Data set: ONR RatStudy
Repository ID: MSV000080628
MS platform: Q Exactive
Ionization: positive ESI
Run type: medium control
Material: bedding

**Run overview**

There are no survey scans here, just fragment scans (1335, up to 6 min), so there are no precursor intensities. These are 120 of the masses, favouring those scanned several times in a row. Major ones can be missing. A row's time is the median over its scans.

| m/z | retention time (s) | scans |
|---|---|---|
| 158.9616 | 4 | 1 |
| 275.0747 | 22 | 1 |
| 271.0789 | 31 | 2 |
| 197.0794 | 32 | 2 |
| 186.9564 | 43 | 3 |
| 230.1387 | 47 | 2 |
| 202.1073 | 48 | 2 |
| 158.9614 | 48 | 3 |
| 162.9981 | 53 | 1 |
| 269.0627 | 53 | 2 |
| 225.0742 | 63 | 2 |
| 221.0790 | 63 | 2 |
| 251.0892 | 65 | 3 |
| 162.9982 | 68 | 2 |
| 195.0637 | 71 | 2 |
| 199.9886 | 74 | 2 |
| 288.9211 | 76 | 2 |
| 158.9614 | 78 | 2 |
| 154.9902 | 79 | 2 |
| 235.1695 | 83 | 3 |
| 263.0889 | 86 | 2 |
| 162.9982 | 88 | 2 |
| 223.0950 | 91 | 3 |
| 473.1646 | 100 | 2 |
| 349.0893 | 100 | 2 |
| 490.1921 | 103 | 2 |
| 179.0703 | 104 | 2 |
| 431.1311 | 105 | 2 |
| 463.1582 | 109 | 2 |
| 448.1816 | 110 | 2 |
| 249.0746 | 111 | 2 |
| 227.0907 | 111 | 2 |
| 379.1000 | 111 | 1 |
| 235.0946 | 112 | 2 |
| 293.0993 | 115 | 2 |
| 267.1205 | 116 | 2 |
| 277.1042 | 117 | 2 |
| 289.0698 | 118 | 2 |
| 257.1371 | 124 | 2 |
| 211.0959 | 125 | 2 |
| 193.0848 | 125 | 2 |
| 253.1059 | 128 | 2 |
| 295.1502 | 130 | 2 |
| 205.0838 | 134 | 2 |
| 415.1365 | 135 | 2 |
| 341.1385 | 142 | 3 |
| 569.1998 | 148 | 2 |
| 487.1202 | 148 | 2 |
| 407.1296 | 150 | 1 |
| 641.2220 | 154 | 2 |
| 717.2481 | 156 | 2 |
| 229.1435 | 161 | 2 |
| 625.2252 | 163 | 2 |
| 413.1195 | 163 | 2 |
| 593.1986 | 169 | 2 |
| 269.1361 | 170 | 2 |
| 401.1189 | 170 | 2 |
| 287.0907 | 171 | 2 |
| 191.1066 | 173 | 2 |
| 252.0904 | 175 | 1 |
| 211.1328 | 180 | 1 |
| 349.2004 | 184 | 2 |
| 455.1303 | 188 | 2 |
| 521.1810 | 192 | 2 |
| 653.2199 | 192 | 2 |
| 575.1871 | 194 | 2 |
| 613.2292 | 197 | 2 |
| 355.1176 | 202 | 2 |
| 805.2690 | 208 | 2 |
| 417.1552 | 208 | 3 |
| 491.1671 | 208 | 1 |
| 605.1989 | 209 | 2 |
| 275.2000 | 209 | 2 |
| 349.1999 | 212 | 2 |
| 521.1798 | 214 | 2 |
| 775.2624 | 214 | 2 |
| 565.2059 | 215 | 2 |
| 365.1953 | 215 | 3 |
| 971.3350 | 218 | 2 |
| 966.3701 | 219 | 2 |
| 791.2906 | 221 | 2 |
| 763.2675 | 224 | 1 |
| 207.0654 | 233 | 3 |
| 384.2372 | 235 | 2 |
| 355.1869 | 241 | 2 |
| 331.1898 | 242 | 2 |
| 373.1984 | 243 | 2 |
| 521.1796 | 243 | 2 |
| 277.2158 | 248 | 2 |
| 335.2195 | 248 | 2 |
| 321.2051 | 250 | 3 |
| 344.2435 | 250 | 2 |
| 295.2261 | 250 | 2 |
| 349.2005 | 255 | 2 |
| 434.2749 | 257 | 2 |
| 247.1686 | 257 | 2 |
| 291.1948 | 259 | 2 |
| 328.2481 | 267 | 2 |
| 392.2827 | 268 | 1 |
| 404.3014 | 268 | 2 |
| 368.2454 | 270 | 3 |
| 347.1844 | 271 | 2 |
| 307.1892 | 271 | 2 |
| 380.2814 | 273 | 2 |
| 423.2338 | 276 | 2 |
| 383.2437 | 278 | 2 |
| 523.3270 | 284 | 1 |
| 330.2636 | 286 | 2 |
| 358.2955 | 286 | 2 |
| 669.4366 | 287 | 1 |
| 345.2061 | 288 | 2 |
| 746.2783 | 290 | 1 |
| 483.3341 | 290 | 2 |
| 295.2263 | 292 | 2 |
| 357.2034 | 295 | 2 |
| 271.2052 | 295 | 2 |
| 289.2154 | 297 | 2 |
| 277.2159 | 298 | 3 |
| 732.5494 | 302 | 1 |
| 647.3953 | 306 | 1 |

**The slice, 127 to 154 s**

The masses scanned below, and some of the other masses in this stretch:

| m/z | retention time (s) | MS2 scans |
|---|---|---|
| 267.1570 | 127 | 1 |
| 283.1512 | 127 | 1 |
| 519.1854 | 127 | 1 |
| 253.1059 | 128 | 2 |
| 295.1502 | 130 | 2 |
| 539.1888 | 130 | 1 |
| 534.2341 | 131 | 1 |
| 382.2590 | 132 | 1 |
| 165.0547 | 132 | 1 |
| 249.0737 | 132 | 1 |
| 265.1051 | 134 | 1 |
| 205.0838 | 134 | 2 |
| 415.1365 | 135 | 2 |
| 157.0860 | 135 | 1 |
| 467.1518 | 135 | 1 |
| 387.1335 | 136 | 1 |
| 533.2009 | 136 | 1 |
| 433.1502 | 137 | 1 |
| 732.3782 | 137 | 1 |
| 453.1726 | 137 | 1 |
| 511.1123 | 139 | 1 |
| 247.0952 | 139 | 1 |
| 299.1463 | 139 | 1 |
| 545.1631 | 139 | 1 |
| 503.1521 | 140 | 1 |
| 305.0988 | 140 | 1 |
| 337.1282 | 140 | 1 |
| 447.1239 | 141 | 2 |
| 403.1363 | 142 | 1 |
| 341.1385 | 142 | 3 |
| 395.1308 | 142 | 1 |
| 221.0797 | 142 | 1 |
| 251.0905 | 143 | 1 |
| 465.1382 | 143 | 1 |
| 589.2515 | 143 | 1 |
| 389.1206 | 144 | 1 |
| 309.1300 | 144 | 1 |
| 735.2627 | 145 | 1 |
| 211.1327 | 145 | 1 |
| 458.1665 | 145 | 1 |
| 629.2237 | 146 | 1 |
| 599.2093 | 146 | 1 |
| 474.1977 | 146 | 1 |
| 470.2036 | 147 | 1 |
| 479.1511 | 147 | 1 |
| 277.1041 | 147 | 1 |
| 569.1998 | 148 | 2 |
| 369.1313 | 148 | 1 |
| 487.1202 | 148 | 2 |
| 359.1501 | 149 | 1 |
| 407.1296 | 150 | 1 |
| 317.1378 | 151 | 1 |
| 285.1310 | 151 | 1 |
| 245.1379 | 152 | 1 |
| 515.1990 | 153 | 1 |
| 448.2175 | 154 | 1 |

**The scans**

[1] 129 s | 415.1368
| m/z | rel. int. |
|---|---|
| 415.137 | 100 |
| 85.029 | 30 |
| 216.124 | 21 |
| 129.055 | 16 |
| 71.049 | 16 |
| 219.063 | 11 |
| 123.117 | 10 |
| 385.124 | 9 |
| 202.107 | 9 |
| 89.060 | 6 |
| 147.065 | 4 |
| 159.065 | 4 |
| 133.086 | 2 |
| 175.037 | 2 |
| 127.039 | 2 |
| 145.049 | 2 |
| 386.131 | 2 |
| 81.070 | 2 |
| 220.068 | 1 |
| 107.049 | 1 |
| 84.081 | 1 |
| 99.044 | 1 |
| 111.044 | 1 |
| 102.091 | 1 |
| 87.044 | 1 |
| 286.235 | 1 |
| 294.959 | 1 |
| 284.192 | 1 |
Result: The ion is C20H24NaO8+. This ion alone may not settle the call. (p = 0.97)

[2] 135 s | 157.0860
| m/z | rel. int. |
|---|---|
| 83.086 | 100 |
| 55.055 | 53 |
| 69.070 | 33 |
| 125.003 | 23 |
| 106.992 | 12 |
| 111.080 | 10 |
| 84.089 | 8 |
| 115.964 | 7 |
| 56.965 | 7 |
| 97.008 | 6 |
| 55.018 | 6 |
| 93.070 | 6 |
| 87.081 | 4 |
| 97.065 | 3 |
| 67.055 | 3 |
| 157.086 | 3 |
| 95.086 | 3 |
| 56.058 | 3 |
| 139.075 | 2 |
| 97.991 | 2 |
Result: The ion is C8H13O3+. (p = 1.00)

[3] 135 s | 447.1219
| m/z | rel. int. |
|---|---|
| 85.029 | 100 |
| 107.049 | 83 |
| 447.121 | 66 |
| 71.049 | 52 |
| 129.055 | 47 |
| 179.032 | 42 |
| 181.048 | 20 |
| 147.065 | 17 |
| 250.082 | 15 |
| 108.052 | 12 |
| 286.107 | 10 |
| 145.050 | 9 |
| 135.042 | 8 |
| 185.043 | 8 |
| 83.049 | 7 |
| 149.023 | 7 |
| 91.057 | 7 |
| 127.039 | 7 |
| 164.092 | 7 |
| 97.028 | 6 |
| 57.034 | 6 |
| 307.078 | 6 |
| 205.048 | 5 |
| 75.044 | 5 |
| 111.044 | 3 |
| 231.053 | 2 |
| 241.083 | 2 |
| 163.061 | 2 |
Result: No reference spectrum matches. No formula scored well. By mass alone: 85.029 C4H5O2+, 75.044 C3H7O2+, 71.049 C4H7O+, 57.034 C3H5O+.

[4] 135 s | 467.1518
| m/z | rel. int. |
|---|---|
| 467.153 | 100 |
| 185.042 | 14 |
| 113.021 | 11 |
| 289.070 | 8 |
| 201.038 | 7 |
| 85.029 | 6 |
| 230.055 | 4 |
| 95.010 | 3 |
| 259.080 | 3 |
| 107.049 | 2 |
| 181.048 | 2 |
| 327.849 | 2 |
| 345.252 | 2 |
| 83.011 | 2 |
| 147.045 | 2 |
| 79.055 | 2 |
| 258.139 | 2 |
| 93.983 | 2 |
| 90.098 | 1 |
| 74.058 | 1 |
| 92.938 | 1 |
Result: C20H28NaO11+; most likely C20H28O11 as [M+Na]+. No structure assigned. (p = 0.84)

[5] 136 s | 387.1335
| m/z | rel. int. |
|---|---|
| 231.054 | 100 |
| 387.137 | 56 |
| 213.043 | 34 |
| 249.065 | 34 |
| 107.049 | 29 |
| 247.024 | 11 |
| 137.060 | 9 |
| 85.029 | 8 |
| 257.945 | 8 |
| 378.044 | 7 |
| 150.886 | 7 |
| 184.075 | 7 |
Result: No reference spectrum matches. Tentative formulas, best first: C23H19N2O4+ 0.54; C15H23N4O6S+ 0.13. By mass alone: 137.060 C8H9O2+, 85.029 C4H5O2+.

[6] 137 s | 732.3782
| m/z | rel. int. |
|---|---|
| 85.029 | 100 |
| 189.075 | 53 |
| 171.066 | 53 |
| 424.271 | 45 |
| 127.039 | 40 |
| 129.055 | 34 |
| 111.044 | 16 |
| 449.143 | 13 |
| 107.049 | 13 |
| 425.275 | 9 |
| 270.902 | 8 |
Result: Tentative composition C35H58NO15+. (p = 0.76)

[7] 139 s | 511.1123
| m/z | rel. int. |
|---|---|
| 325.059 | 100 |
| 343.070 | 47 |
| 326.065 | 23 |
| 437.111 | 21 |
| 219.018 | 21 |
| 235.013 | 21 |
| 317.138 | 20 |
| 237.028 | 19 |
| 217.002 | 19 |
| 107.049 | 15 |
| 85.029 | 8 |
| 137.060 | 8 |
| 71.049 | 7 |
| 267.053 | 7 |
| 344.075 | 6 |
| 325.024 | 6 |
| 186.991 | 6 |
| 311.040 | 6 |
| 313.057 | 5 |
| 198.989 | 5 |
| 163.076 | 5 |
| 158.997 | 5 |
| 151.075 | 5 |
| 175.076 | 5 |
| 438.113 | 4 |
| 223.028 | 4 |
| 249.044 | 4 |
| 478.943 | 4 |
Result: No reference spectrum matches. Tentative formulas, best first: C20H23N4O10S+ 0.10. Losses from the precursor: C2H2O3 to 437.111. By mass alone: 85.029 C4H5O2+.

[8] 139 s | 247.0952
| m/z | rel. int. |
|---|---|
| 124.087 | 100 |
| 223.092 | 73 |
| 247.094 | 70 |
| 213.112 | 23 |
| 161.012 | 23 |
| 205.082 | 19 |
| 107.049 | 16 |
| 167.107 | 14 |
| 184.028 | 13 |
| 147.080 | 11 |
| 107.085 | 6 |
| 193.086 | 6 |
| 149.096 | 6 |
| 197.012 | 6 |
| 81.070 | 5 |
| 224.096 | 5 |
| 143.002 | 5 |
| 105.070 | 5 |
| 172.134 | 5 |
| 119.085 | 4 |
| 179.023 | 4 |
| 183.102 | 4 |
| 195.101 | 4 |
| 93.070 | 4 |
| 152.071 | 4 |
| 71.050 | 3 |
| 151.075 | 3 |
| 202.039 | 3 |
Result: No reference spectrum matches. No formula scored well. By mass alone: 107.085 C8H11+, 81.070 C6H9+.

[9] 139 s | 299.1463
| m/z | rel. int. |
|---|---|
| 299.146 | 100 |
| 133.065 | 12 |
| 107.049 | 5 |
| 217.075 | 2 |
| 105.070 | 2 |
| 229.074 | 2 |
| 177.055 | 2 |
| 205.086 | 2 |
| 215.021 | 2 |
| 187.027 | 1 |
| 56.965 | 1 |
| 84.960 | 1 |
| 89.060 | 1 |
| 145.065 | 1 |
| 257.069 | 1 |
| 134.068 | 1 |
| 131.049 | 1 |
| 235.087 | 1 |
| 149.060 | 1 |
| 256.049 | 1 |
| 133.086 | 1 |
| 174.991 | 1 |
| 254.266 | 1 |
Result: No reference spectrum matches. No formula scored well. By mass alone: 105.070 C8H9+, 89.060 C4H9O2+.

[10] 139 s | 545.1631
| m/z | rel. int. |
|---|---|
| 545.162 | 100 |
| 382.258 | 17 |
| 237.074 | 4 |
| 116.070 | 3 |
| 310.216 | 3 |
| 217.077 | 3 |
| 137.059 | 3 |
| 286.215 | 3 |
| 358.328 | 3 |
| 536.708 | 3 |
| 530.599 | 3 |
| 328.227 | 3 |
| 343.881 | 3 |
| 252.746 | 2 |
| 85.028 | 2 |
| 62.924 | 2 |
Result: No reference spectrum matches. No formula scored well. By mass alone: 116.070 C5H10NO2+, 85.028 C4H5O2+.

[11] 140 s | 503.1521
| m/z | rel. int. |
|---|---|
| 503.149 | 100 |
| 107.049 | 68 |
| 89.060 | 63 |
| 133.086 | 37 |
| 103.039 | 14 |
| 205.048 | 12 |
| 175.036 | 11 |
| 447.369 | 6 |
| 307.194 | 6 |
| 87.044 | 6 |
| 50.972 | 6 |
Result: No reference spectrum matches. Tentative formulas, best first: C23H28NaO11+ 0.63. Top candidate: [M+Na]+ of C23H28O11. By mass alone: 103.039 C4H7O3+, 89.060 C4H9O2+, 87.044 C4H7O2+. Often a marker: 89.060 (polyethylene glycol unit); isomers are possible.

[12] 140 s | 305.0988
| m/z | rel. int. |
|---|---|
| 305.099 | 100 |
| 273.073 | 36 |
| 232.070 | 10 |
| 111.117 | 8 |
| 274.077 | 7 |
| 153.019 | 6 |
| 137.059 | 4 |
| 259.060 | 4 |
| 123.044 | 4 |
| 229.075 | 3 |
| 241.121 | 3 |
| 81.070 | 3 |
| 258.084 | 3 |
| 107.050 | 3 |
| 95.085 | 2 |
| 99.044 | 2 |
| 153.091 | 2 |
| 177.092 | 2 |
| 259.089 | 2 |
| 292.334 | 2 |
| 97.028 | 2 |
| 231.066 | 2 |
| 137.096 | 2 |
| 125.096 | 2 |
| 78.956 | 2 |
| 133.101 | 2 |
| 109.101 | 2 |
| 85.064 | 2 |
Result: C14H18NaO6+; most likely C14H18O6 as [M+Na]+. No structure assigned. (p = 0.92)

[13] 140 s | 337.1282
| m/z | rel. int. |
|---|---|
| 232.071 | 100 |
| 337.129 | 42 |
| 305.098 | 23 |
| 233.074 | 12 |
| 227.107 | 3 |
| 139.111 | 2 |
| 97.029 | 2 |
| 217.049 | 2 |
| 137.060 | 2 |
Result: C15H22NaO7+; most likely C15H22O7 as [M+Na]+. No structure assigned. (p = 0.85).
Chance of each structure for C15H22O7 [M+Na]+:
- COc1cc(C=CCO)cc(OC)c1OC(CO)C(O)CO (in silico) (0.18)
- not listed (0.82)

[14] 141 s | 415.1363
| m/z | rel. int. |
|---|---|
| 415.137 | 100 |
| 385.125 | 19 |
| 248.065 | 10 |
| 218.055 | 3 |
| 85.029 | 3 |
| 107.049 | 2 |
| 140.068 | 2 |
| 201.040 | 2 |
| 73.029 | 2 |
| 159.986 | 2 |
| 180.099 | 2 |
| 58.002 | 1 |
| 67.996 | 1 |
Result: C20H24NaO8+; most likely C20H24O8 as [M+Na]+. No structure assigned. (p = 0.97)

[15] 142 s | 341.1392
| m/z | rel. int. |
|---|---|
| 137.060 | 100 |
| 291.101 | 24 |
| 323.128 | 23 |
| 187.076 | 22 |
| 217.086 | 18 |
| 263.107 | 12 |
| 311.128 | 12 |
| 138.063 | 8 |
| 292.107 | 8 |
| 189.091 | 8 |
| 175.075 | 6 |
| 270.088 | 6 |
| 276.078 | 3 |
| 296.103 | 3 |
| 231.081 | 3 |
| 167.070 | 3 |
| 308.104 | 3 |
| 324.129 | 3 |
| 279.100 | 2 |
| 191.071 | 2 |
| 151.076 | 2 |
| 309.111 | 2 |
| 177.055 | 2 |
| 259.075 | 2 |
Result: The ion is C20H21O5+. (p = 1.00)

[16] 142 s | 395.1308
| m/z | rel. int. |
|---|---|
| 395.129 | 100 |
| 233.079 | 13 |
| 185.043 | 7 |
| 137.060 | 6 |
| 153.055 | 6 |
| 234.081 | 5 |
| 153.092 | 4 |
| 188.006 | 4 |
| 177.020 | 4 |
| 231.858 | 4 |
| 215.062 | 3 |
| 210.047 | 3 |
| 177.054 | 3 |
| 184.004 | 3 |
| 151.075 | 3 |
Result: C17H24NaO9+; most likely C17H24O9 as [M+Na]+. No structure assigned. (p = 0.97).
Chance of each structure for C17H24O9 [M+Na]+:
- Syringin, COc1cc(C=CCO)cc(OC)c1OC1OC(CO)C(O)C(O)C1O (0.10)
- not listed (0.90)

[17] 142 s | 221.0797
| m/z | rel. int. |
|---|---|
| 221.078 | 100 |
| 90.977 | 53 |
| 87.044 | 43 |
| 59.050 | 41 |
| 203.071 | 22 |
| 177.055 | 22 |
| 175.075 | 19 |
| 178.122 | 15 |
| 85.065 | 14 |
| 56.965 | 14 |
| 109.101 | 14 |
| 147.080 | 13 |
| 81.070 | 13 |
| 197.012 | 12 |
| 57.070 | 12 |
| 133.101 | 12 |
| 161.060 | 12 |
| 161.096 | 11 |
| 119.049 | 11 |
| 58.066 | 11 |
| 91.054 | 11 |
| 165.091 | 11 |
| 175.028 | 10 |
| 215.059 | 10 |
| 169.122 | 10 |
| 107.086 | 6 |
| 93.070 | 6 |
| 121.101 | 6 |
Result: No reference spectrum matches. No formula scored well. Losses from the precursor: CH2O2 to 175.075, C2H4O2 to 161.060, C2H2O3 to 147.080. By mass alone: 109.101 C8H13+, 87.044 C4H7O2+, 85.065 C5H9O+, 81.070 C6H9+, 59.050 C3H7O+.

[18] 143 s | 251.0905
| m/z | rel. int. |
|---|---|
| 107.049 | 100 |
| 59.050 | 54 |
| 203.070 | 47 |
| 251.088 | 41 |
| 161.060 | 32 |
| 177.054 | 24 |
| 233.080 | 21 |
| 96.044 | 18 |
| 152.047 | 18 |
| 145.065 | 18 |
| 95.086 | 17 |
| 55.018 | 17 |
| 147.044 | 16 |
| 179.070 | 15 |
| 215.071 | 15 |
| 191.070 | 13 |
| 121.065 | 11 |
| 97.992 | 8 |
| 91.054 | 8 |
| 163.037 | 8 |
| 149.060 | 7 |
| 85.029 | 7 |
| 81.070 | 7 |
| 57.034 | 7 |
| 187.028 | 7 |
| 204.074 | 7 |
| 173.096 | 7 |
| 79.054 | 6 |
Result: Tentative composition C13H15O5+. (p = 0.89)

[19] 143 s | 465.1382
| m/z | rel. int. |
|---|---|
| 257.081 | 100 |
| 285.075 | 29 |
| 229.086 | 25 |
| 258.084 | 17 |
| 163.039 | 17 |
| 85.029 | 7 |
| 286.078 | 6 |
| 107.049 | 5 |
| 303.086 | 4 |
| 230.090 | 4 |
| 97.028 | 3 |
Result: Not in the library, but it fragments like Hovetrichoside C (O=C1c2c(OC3OC(CO)C(O)C(O)C3O)cc(O)cc2OC1(O)Cc1ccc(O)cc1) offset by +14.0157 = +CH2. (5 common, 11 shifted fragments) Likely C22H24O11, observed as [M+H]+. Suggests one more CH2 (methylated form or homolog).

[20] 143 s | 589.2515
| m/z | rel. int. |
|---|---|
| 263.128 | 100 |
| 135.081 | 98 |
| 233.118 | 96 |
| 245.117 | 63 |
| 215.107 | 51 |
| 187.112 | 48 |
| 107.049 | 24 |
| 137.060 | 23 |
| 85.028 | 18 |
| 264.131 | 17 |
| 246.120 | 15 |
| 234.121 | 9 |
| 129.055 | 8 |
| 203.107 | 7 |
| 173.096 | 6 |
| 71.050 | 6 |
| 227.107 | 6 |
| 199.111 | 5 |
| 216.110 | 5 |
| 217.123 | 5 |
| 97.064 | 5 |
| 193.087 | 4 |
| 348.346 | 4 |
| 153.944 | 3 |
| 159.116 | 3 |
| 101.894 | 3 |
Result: C27H41O14+; most likely C27H40O14 as [M+H]+. No structure assigned. (p = 0.98) Likely class: Prenol lipids.

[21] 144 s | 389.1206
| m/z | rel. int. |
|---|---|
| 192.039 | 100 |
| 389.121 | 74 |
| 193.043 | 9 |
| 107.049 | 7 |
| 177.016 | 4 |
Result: C18H22NaO8+; most likely C18H22O8 as [M+Na]+. No structure assigned. (p = 0.99).
Chance of each structure for C18H22O8 [M+Na]+:
- COc1cc(C(O)C(CO)Oc2c(OC)cc(O)cc2OC)ccc1O (0.15)
- COc1cc(C(O)COc2c(OC)cc(O)cc2OC)cc(OC)c1O (in silico) (0.03)
- not listed (0.82)

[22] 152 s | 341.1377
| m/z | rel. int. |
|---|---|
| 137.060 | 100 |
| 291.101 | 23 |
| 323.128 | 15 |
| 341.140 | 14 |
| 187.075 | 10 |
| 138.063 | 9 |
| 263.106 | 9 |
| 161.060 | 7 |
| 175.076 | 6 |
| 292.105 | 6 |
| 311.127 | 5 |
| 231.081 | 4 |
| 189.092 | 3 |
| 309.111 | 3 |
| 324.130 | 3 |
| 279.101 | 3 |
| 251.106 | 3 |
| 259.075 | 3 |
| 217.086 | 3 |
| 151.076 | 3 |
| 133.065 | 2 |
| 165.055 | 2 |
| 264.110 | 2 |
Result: The ion is C20H21O5+. (p = 1.00).
Chance of each structure for C20H22O6 [M+H-H2O]+:
- pinoresinol, COc1cc(C2OCC3C(c4ccc(O)c(OC)c4)OCC23)ccc1O (0.36)
- Dehydrodiconiferyl alcohol, COc1cc(C2Oc3c(OC)cc(C=CCO)cc3C2CO)ccc1O (0.03)
- not listed (0.61)

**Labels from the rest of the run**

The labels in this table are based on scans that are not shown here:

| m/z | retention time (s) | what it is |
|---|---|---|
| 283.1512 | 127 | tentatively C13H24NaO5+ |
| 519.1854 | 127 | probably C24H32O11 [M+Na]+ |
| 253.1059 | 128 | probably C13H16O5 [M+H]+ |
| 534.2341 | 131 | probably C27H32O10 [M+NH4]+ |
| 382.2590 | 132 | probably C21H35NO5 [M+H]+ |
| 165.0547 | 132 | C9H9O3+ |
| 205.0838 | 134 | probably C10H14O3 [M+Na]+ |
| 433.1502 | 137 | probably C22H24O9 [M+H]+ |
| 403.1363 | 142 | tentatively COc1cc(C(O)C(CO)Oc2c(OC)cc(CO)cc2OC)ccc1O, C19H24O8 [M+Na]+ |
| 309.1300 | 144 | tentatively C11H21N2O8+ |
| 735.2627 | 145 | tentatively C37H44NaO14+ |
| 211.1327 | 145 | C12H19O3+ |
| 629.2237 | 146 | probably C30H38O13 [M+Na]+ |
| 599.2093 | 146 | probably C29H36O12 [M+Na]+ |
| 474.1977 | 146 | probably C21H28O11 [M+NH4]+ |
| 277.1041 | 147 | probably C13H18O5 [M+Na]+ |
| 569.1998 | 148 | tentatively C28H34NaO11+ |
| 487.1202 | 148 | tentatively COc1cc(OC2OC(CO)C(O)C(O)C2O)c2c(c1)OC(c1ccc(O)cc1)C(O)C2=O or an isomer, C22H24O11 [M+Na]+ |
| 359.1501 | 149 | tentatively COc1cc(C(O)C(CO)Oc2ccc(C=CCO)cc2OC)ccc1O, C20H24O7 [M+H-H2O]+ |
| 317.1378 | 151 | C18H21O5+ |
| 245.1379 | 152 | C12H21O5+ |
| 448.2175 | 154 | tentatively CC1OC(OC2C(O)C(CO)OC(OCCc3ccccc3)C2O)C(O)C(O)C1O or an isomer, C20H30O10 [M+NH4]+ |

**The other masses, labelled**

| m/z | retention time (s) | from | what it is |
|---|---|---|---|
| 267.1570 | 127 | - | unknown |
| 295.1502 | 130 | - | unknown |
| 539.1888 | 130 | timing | probably [M+Na]+ of the molecule that gives 534.2341 (C27H32O10) |
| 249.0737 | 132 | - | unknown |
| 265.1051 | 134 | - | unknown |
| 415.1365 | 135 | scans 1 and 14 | probably C20H24O8 [M+Na]+ |
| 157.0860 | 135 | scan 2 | C8H13O3+ |
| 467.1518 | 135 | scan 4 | probably C20H28O11 [M+Na]+ |
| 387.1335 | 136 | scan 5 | unknown |
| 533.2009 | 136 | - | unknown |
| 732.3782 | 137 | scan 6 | tentatively C35H58NO15+ |
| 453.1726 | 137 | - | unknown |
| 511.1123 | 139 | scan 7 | unknown |
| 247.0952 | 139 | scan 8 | unknown |
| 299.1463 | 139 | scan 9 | unknown |
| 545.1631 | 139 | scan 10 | unknown |
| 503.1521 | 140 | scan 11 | unknown |
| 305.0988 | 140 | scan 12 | probably C14H18O6 [M+Na]+ |
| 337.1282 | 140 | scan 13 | probably C15H22O7 [M+Na]+ |
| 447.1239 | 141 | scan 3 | unknown |
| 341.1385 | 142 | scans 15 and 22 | C20H21O5+ |
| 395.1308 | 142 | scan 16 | probably C17H24O9 [M+Na]+ |
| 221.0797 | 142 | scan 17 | unknown |
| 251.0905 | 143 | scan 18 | tentatively C13H15O5+ |
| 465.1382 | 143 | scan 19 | probably C22H24O11 [M+H]+ |
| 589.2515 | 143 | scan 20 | probably C27H40O14 [M+H]+ |
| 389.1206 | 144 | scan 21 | probably C18H22O8 [M+Na]+ |
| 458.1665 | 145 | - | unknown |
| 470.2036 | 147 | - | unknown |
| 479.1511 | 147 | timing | probably [M+Na]+ of the molecule that gives 474.1977 (C21H28O11) |
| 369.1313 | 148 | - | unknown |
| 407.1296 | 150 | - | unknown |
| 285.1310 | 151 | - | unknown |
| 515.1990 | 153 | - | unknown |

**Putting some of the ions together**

- At 131 s, 2 masses probably come from one molecule, C27H32O10: 534.2341 [M+NH4]+ and 539.1888 [M+Na]+.
- At 146 s, 2 masses probably come from one molecule, C21H28O11: 474.1977 [M+NH4]+ and 479.1511 [M+Na]+.